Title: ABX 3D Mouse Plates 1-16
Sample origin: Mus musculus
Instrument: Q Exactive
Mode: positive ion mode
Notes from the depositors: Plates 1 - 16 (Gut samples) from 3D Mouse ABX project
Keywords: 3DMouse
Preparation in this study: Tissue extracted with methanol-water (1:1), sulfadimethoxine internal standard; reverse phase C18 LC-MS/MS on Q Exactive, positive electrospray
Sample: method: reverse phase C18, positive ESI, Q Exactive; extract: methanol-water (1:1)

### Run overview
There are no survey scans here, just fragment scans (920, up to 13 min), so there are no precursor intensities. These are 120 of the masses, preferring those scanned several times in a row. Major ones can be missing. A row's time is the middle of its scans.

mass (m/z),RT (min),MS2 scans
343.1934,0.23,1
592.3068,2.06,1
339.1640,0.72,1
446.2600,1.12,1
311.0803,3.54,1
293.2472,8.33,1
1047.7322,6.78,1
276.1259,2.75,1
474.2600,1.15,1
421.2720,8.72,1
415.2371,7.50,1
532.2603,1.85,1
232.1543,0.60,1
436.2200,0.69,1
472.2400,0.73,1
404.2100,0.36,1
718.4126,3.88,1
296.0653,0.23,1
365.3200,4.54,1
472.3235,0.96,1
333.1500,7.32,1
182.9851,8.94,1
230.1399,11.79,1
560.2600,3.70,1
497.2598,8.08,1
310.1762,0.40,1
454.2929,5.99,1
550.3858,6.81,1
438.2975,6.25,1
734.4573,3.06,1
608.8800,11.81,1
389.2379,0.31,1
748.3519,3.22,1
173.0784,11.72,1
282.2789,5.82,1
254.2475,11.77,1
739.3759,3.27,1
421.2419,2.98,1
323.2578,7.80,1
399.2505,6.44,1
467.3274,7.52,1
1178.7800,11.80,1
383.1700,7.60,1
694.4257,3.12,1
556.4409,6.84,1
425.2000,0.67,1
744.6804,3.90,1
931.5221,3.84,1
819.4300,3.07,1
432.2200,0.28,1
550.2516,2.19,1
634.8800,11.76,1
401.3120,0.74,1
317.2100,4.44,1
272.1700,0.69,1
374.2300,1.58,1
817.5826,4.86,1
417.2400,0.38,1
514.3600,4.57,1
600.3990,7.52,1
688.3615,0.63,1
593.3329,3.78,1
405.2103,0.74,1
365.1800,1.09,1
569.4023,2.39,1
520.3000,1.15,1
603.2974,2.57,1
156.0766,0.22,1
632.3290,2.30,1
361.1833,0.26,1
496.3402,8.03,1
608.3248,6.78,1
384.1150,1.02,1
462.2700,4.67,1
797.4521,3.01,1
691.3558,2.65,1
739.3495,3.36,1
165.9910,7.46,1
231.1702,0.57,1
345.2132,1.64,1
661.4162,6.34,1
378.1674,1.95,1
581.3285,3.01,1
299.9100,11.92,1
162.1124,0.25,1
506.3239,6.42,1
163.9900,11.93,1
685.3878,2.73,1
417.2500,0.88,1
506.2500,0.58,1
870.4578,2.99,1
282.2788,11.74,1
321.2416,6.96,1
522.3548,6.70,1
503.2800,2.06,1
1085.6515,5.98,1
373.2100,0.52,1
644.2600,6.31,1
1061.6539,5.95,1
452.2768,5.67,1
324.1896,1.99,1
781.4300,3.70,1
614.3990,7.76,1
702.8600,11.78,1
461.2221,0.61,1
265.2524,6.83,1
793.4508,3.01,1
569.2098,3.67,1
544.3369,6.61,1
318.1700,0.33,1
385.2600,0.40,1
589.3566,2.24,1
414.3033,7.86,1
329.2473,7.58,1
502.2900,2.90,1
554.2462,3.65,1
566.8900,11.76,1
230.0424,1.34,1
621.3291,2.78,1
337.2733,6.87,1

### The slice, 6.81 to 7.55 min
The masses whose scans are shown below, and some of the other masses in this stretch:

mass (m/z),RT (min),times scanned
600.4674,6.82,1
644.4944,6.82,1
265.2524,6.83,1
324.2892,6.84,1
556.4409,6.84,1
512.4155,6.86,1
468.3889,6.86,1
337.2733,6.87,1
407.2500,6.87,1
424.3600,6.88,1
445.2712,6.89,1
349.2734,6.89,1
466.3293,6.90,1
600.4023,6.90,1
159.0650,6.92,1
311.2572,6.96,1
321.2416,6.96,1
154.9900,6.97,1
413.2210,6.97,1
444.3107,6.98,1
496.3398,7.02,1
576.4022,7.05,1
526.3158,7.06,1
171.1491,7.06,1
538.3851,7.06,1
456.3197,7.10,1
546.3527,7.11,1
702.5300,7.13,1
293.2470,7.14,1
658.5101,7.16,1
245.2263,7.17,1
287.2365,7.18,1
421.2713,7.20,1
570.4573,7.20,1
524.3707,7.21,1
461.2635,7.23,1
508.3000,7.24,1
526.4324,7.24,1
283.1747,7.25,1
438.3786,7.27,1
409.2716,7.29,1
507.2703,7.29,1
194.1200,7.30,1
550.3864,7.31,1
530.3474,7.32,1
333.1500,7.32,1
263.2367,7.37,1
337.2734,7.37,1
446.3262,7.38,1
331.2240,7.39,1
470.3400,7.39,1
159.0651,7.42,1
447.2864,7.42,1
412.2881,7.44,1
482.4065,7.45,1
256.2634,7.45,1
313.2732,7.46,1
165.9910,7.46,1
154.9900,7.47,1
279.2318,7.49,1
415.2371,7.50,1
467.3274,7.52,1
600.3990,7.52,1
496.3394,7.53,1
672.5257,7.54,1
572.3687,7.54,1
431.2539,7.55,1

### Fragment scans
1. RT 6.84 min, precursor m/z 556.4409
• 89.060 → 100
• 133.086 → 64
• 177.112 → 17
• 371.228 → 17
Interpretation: [M+NH4]+ of C28H58O9; probably Octaethylene glycol monododecyl ether, CCCCCCCCCCCCOCCOCCOCCOCCOCCOCCOCCOCCO or a near isomer.
Fragment ions:
- 371.228 = C16H35O9+
- 177.112 = C8H17O4+
- 133.086 = C6H13O3+
- 89.060 = C4H9O2+

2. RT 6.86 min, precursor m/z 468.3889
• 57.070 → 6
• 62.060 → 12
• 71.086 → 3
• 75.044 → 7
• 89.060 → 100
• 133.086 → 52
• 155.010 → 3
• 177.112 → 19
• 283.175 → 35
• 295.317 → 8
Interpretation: C24H54NO7+; most likely C24H50O7 as [M+NH4]+. No structure assigned. Likely class: Organooxygen compounds.
Fragment ions:
- 283.175 = C12H27O7+
- 75.044 = C3H7O2+
- 57.070 = C4H9+
Candidates for C24H50O7 [M+NH4]+, with the chance of each:
- Hexaethylene glycol monododecyl ether, CCCCCCCCCCCCOCCOCCOCCOCCOCCOCCO, p=15%
- CCCCCCCCCCC(C)OCCOCCOCCOCCOCCOCCO (in silico), p=5%
- CCCCCCCC(CCCC)OCCOCCOCCOCCOCCOCCO, p=4%
- other, p=76%

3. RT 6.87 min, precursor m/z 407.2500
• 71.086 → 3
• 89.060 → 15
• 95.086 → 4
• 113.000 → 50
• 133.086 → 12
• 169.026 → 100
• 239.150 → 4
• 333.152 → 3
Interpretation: Fragments with one fitting formula: 133.086 C6H13O3+, 89.060 C4H9O2+. Commonly read as 89.060 (polyethylene glycol unit), though other structures fit.

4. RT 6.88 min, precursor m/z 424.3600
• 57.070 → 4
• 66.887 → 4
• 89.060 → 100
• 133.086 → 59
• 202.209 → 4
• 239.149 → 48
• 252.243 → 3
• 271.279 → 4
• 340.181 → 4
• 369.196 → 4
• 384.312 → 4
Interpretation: Fragments with one fitting formula: 133.086 C6H13O3+, 89.060 C4H9O2+. Commonly read as 133.086 (polyethylene glycol unit), 89.060 (polyethylene glycol unit), though other structures fit.

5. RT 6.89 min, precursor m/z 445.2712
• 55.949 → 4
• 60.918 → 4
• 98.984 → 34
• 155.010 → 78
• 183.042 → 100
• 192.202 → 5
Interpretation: Tentative composition C25H42KO4+. This ion alone may not settle the call.
Fragment ions:
- 183.042 = C7H12KO3+
- 155.010 = C5H8KO3+
- 98.984 = C2H4KO2+

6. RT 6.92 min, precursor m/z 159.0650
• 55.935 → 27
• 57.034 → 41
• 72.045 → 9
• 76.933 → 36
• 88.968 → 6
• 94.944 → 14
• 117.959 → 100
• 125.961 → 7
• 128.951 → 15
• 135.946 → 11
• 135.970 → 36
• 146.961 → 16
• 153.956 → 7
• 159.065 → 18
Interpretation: C7H11O4+; most likely C7H10O4 as [M+H]+. No structure assigned. Some main peaks are unassigned, so the spectrum may be mixed.

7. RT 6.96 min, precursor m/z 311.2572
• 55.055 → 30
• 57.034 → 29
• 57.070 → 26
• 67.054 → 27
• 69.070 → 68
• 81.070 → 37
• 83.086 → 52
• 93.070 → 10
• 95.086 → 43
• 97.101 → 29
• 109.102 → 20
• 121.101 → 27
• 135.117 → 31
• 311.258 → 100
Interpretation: C19H35O3+; most likely C19H36O4 as [M+H-H2O]+. No structure assigned.
Fragment ions:
- 311.258 = C19H35O3+ precursor
- 135.117 = C10H15+
- 121.101 = C9H13+
- 109.102 = C8H13+
- 97.101 = C7H13+
- 95.086 = C7H11+
- 93.070 = C7H9+
- 83.086 = C6H11+
- 81.070 = C6H9+
- 69.070 = C5H9+
- 67.054 = C5H7+
- 57.070 = C4H9+
- 57.034 = C3H5O+
- 55.055 = C4H7+

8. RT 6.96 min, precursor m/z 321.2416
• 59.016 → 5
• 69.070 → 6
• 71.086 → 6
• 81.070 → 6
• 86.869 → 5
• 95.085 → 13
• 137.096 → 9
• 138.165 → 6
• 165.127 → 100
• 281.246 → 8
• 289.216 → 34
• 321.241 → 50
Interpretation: Tentative composition C20H33O3+. This scan alone may not settle the call.
Fragment ions:
- 321.241 = C20H33O3+ precursor
- 289.216 = C19H29O2+
- 165.127 = C11H17O+
- 137.096 = C9H13O+
- 95.085 = C7H11+
- 81.070 = C6H9+
- 71.086 = C5H11+
- 69.070 = C5H9+
Candidates for C20H32O3 [M+H]+, with the chance of each:
- methyl (E)-9-(3-methyl-5-pentylfuran-2-yl)non-8-enoate, CCCCCc1cc(C)c(C=CCCCCCCC(=O)OC)o1, p=39%
- 6-Oxocativic acid, CC1=CC(=O)C2C(C)(C)CCCC2(C)C1CCC(C)CC(=O)O, p=5%
- other, p=56%

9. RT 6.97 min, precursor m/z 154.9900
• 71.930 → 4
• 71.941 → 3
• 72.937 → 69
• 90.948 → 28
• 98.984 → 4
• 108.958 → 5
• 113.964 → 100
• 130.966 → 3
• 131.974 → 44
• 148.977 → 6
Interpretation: Likely inorganic or metal-containing ion.

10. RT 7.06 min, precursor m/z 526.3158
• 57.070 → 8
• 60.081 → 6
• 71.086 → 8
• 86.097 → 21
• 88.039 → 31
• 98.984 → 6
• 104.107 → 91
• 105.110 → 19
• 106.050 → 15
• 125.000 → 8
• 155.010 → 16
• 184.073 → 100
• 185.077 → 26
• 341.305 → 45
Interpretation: Tentatively the lipid LPS 18:0 (C24H48NO9P, [M+H]+).
Fragment ions:
- 341.305 = C21H41O3+
- 184.073 = C5H15NO4P+
- 155.010 = C3H8O5P+
- 125.000 = C2H6O4P+
- 106.050 = C3H8NO3+
- 104.107 = C5H14NO+
- 98.984 = H4O4P+
- 88.039 = C3H6NO2+
- 86.097 = C5H12N+
- 71.086 = C5H11+
- 60.081 = C3H10N+
- 57.070 = C4H9+

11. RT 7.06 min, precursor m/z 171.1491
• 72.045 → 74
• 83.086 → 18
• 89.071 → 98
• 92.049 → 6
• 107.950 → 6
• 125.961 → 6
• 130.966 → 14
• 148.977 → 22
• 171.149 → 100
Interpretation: Tentatively 3-Cyclohexyl-1,1-dimethylurea, CN(C)C(=O)NC1CCCCC1 (C9H18N2O, [M+H]+).
Fragment ions:
- 171.149 = C9H19N2O+ precursor
- 92.049 = C6H6N+
- 89.071 = C3H9N2O+
- 83.086 = C6H11+
- 72.045 = C3H6NO+
Candidates for C9H18N2O [M+H]+, with the chance of each:
- 3-Cyclohexyl-1,1-dimethylurea, CN(C)C(=O)NC1CCCCC1, p=58%
- other, p=42%

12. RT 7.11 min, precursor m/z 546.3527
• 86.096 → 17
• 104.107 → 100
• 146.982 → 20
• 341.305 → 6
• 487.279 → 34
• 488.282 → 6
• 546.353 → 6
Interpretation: C26H54NNaO7P+; most likely C26H54NO7P as [M+Na]+. No structure assigned. Likely class: Glycerophospholipids.
Fragment ions:
- 546.353 = C26H54NNaO7P+ precursor
- 487.279 = C23H45NaO7P+
- 341.305 = C21H41O3+
- 146.982 = C2H5NaO4P+
- 104.107 = C5H14NO+
- 86.096 = C5H12N+

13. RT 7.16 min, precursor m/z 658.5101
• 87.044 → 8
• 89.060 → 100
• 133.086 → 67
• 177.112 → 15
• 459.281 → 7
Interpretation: C33H72NO11+; most likely C33H68O11 as [M+NH4]+. No structure assigned. Likely class: Organooxygen compounds.
Fragment ions:
- 459.281 = C20H43O11+
- 177.112 = C8H17O4+
- 133.086 = C6H13O3+
- 89.060 = C4H9O2+
- 87.044 = C4H7O2+
Candidates for C33H68O11 [M+NH4]+, with the chance of each:
- C13-Alcohol-10-ethoxylate, CCCCCCCCCCCCCOCCOCCOCCOCCOCCOCCOCCOCCOCCOCCO, p=23%
- CCCCCCCCCCCC(C)OCCOCCOCCOCCOCCOCCOCCOCCOCCOCCO, p=20%
- CC(C)CCCCCCCCCCOCCOCCOCCOCCOCCOCCOCCOCCOCCOCCO, p=5%
- other, p=52%

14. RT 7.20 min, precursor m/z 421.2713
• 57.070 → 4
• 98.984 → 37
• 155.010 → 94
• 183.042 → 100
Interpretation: Tentative composition C21H42O6P+.
Fragment ions:
- 183.042 = C5H12O5P+
- 155.010 = C3H8O5P+
- 98.984 = H4O4P+
- 57.070 = C4H9+

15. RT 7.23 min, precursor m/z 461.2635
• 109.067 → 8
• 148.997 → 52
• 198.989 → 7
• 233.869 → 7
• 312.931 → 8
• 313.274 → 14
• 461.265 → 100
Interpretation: Tentatively CCCCCCCCCCCCCCCC(=O)OCC(O)COP(=O)(O)OCC or a related isomer (C21H43O7P, [M+Na]+). This scan alone may not settle the call.
Fragment ions:
- 461.265 = C21H43NaO7P+ precursor
- 313.274 = C19H37O3+
- 148.997 = C2H7NaO4P+
Candidates for C21H43O7P [M+Na]+, with the chance of each:
- CCCCCCCCCCCCCCCC(=O)OCC(O)COP(=O)(O)OCC, p=31%
- CCCCCCCCCCCCCCCC(=O)OCC(O)COP(=O)(OC)OC, p=9%
- other, p=60%

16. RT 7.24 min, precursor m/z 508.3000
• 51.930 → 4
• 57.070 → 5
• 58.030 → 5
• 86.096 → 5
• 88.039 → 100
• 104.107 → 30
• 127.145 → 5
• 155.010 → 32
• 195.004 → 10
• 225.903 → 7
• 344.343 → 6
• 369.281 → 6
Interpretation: Tentative composition C24H47NO8P+.
Fragment ions:
- 155.010 = C3H8O5P+
- 104.107 = C5H14NO+
- 88.039 = C3H6NO2+
- 86.096 = C5H12N+
- 57.070 = C4H9+

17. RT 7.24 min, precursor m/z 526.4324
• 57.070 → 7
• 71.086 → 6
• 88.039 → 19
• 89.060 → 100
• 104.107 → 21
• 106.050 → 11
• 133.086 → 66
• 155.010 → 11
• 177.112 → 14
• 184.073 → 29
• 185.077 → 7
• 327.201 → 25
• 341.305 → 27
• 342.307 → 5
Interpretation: Tentative composition C27H60NO8+.
Fragment ions:
- 327.201 = C14H31O8+
- 71.086 = C5H11+
- 57.070 = C4H9+

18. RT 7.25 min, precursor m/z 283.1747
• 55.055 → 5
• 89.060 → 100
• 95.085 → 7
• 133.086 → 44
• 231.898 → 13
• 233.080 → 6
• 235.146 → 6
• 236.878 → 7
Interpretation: [M+H]+ of C12H26O7, probably Hexaethylene glycol, OCCOCCOCCOCCOCCOCCO. Likely class: Organooxygen compounds.
Fragment ions:
- 133.086 = C6H13O3+
- 95.085 = C7H11+
- 89.060 = C4H9O2+
- 55.055 = C4H7+
Candidates for C12H26O7 [M+H]+, with the chance of each:
- Hexaethylene glycol, OCCOCCOCCOCCOCCOCCO, p=84%
- other, p=16%

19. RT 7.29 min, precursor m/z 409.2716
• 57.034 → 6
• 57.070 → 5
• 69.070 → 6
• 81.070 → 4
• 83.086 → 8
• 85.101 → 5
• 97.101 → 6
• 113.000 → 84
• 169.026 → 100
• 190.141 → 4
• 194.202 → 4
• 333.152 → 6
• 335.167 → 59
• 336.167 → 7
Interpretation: C20H42O6P+; most likely C20H41O6P as [M+H]+. No structure assigned. This scan alone may not settle the call.
Fragment ions:
- 169.026 = C4H10O5P+
- 113.000 = CH6O4P+
- 97.101 = C7H13+
- 85.101 = C6H13+
- 83.086 = C6H11+
- 81.070 = C6H9+
- 69.070 = C5H9+
- 57.070 = C4H9+
- 57.034 = C3H5O+
Candidates for C20H41O6P [M+H]+, with the chance of each:
- CCCCCCCCCCCCCCCC1OCC(COP(=O)(O)OC)O1 (in silico), p=15%
- other, p=85%

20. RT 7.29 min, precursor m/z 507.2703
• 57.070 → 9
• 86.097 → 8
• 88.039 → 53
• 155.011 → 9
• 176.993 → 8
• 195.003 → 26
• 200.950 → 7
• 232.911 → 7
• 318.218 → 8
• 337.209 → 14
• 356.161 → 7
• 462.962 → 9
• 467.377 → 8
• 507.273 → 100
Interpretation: Fragments with one fitting formula: 88.039 C3H6NO2+, 86.097 C5H12N+, 57.070 C4H9+.

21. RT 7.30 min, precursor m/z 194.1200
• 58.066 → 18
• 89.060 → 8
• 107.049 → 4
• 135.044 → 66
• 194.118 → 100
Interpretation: C11H16NO2+; most likely C11H15NO2 as [M+H]+. No structure assigned.
Fragment ions:
- 194.118 = C11H16NO2+ precursor
- 135.044 = C8H7O2+
- 107.049 = C7H7O+
- 58.066 = C3H8N+
Candidates for C11H15NO2 [M+H]+, with the chance of each:
- Butyl 4-aminobenzoate, CCCCOC(=O)c1ccc(N)cc1, p=20%
- pentyl pyridine-4-carboxylate, CCCCCOC(=O)c1ccncc1, p=4%
- other, p=76%

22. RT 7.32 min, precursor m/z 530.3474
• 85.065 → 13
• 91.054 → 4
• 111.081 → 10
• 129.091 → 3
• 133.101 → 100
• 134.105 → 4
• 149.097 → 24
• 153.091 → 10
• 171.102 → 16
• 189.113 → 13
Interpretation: C31H48NO6+; most likely C31H44O6 as [M+NH4]+. No structure assigned.
Fragment ions:
- 189.113 = C9H17O4+
- 171.102 = C9H15O3+
- 153.091 = C9H13O2+
- 149.097 = C10H13O+
- 133.101 = C10H13+
- 111.081 = C7H11O+
- 85.065 = C5H9O+

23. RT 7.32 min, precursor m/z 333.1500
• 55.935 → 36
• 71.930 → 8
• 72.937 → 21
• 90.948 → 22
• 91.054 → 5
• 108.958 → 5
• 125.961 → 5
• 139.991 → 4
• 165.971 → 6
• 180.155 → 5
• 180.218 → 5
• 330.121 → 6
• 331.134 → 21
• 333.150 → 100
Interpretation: Reads as iron adduct ion (FeC16H27N3O+).

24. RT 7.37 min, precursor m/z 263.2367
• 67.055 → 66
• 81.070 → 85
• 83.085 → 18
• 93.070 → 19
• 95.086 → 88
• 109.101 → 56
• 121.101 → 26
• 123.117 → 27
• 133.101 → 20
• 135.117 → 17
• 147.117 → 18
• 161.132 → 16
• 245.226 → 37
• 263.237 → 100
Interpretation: Composition C18H31O+; not identified further. Likely class: Fatty Acyls.
Fragment ions:
- 263.237 = C18H31O+ precursor
- 245.226 = C18H29+
- 161.132 = C12H17+
- 147.117 = C11H15+
- 135.117 = C10H15+
- 133.101 = C10H13+
- 123.117 = C9H15+
- 121.101 = C9H13+
- 109.101 = C8H13+
- 95.086 = C7H11+
- 93.070 = C7H9+
- 83.085 = C6H11+
- 81.070 = C6H9+
- 67.055 = C5H7+

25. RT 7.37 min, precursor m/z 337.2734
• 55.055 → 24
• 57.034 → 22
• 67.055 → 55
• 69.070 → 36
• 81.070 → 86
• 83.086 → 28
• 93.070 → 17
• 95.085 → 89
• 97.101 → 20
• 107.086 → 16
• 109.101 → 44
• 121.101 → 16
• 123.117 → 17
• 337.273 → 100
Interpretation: Probably MG 18:2, C21H38O4, as [M+H-H2O]+.
Fragment ions:
- 337.273 = C21H37O3+ precursor
- 123.117 = C9H15+
- 121.101 = C9H13+
- 109.101 = C8H13+
- 107.086 = C8H11+
- 97.101 = C7H13+
- 95.085 = C7H11+
- 93.070 = C7H9+
- 83.086 = C6H11+
- 81.070 = C6H9+
- 69.070 = C5H9+
- 67.055 = C5H7+
- 57.034 = C3H5O+
- 55.055 = C4H7+

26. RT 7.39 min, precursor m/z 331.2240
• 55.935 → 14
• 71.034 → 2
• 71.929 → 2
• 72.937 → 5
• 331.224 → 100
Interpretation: Tentative composition C19H32NaO3+. This ion alone may not settle the call.

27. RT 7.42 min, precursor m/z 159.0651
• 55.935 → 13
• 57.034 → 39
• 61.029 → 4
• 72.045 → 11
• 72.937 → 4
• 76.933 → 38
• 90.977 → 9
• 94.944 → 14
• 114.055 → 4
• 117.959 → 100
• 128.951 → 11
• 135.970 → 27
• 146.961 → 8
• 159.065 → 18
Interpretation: C7H11O4+; most likely C7H10O4 as [M+H]+. No structure assigned.

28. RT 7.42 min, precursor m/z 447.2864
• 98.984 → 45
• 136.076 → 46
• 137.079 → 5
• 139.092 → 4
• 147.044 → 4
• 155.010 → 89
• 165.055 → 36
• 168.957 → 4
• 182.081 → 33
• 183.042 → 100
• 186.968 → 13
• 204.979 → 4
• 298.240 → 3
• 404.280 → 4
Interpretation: Tentative composition C23H44O6P+. This ion alone may not settle the call.
Fragment ions:
- 183.042 = C5H12O5P+
- 165.055 = C9H9O3+
- 155.010 = C3H8O5P+
- 147.044 = C9H7O2+
- 98.984 = H4O4P+

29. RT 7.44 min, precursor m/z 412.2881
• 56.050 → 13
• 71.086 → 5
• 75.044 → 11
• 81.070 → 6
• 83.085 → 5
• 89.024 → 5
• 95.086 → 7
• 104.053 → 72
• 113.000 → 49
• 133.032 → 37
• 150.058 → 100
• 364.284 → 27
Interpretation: Tentatively the lipid FA 18:2 amide of methionine (C23H41NO3S, [M+H]+).
Fragment ions:
- 364.284 = C22H38NO3+
- 150.058 = C5H12NO2S+
- 133.032 = C5H9O2S+
- 104.053 = C4H10NS+
- 95.086 = C7H11+
- 89.024 = C3H5O3+
- 83.085 = C6H11+
- 81.070 = C6H9+
- 75.044 = C3H7O2+
- 71.086 = C5H11+
- 56.050 = C3H6N+

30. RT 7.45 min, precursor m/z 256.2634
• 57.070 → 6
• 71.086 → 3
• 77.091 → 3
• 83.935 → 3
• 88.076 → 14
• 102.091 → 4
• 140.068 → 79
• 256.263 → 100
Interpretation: C16H34NO+; most likely C16H33NO as [M+H]+. No structure assigned.

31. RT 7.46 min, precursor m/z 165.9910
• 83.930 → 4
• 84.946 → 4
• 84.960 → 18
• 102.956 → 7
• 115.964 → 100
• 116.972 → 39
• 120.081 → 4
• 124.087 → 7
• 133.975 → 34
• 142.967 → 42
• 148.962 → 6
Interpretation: Likely inorganic or metal-containing ion.

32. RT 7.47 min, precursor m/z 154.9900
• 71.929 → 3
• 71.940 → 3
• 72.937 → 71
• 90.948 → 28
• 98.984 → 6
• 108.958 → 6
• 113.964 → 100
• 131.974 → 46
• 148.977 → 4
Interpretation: Likely inorganic or metal-containing ion.

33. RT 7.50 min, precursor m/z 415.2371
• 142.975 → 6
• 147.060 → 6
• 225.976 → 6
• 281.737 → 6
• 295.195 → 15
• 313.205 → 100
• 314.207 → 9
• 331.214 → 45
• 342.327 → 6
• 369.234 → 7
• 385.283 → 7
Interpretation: Tentative formulas, best first: C19H35N4O4S+ 0.19.

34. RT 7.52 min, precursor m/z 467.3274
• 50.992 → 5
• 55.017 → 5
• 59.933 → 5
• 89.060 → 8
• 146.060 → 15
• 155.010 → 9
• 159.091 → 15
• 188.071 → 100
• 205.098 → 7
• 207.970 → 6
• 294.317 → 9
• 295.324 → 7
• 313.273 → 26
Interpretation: Tentatively the lipid FA 18:2 amide of tryptophan (C29H42N2O3, [M+H]+).
Fragment ions:
- 313.273 = C19H37O3+
- 188.071 = C11H10NO2+
- 159.091 = C10H11N2+
- 146.060 = C9H8NO+
- 55.017 = C3H3O+

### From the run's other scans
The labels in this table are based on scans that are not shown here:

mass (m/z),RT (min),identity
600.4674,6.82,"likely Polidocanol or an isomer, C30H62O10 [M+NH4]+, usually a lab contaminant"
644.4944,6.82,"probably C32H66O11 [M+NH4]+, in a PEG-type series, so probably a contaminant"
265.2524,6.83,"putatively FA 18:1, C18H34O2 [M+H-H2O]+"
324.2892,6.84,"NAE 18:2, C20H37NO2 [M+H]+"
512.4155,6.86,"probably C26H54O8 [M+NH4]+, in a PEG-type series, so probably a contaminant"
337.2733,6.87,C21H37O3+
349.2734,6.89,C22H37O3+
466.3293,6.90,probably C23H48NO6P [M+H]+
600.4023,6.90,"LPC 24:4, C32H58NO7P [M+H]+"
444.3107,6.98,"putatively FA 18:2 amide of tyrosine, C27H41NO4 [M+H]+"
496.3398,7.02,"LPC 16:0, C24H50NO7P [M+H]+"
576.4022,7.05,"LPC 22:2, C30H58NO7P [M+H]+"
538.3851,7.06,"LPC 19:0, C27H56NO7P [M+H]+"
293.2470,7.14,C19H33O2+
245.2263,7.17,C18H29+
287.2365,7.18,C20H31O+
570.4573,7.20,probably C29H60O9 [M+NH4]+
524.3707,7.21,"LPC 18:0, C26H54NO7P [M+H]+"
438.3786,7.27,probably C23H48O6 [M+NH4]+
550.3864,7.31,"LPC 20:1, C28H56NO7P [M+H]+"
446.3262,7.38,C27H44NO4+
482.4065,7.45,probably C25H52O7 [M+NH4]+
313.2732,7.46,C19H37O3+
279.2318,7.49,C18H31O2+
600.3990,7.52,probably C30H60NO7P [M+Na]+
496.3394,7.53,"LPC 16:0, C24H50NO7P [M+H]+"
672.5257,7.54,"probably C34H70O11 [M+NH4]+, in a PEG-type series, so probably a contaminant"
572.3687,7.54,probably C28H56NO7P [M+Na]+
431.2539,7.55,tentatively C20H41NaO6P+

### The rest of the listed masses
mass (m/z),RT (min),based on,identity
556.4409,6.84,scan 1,"likely Octaethylene glycol monododecyl ether or an isomer, C28H58O9 [M+NH4]+, usually a lab contaminant"
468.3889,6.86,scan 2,"probably C24H50O7 [M+NH4]+, in a PEG-type series, so probably a contaminant"
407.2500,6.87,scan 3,unknown
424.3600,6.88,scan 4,unknown
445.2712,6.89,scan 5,tentatively C25H42KO4+
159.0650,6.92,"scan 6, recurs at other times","probably C7H10O4 [M+H]+ (the spectrum may be mixed) (perhaps background, or a peak's tail)"
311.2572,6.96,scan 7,probably C19H36O4 [M+H-H2O]+
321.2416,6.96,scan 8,tentatively C20H33O3+
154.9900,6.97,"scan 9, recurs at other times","probably an inorganic or metal-containing ion (perhaps background, or a peak's tail)"
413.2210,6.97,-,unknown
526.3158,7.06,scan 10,"tentatively LPS 18:0, C24H48NO9P [M+H]+"
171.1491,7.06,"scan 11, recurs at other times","tentatively 3-Cyclohexyl-1,1-dimethylurea, C9H18N2O [M+H]+ (perhaps background, or a peak's tail)"
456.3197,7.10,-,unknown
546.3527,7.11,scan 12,probably C26H54NO7P [M+Na]+
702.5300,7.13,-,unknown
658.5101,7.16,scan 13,probably C33H68O11 [M+NH4]+
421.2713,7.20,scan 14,tentatively C21H42O6P+
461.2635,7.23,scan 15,"tentatively CCCCCCCCCCCCCCCC(=O)OCC(O)COP(=O)(O)OCC or an isomer, C21H43O7P [M+Na]+"
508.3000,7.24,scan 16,tentatively C24H47NO8P+
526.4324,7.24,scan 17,tentatively C27H60NO8+
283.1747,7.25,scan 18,"likely Hexaethylene glycol, C12H26O7 [M+H]+, usually a lab contaminant"
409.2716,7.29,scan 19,probably C20H41O6P [M+H]+
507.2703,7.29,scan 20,unknown
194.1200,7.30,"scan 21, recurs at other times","probably C11H15NO2 [M+H]+ (perhaps background, or a peak's tail)"
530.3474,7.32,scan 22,probably C31H44O6 [M+NH4]+
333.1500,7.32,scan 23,probably an iron adduct ion
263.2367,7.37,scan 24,C18H31O+
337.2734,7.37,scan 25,"likely MG 18:2, C21H38O4 [M+H-H2O]+"
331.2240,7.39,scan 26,tentatively C19H32NaO3+
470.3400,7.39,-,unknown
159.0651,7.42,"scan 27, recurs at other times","probably C7H10O4 [M+H]+ (perhaps background, or a peak's tail)"
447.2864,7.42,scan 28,tentatively C23H44O6P+
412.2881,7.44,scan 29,"tentatively FA 18:2 amide of methionine, C23H41NO3S [M+H]+"
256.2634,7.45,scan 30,probably C16H33NO [M+H]+
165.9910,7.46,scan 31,probably an inorganic or metal-containing ion
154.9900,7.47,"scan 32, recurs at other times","probably an inorganic or metal-containing ion (perhaps background, or a peak's tail)"
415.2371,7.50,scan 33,unknown
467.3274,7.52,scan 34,"tentatively FA 18:2 amide of tryptophan, C29H42N2O3 [M+H]+"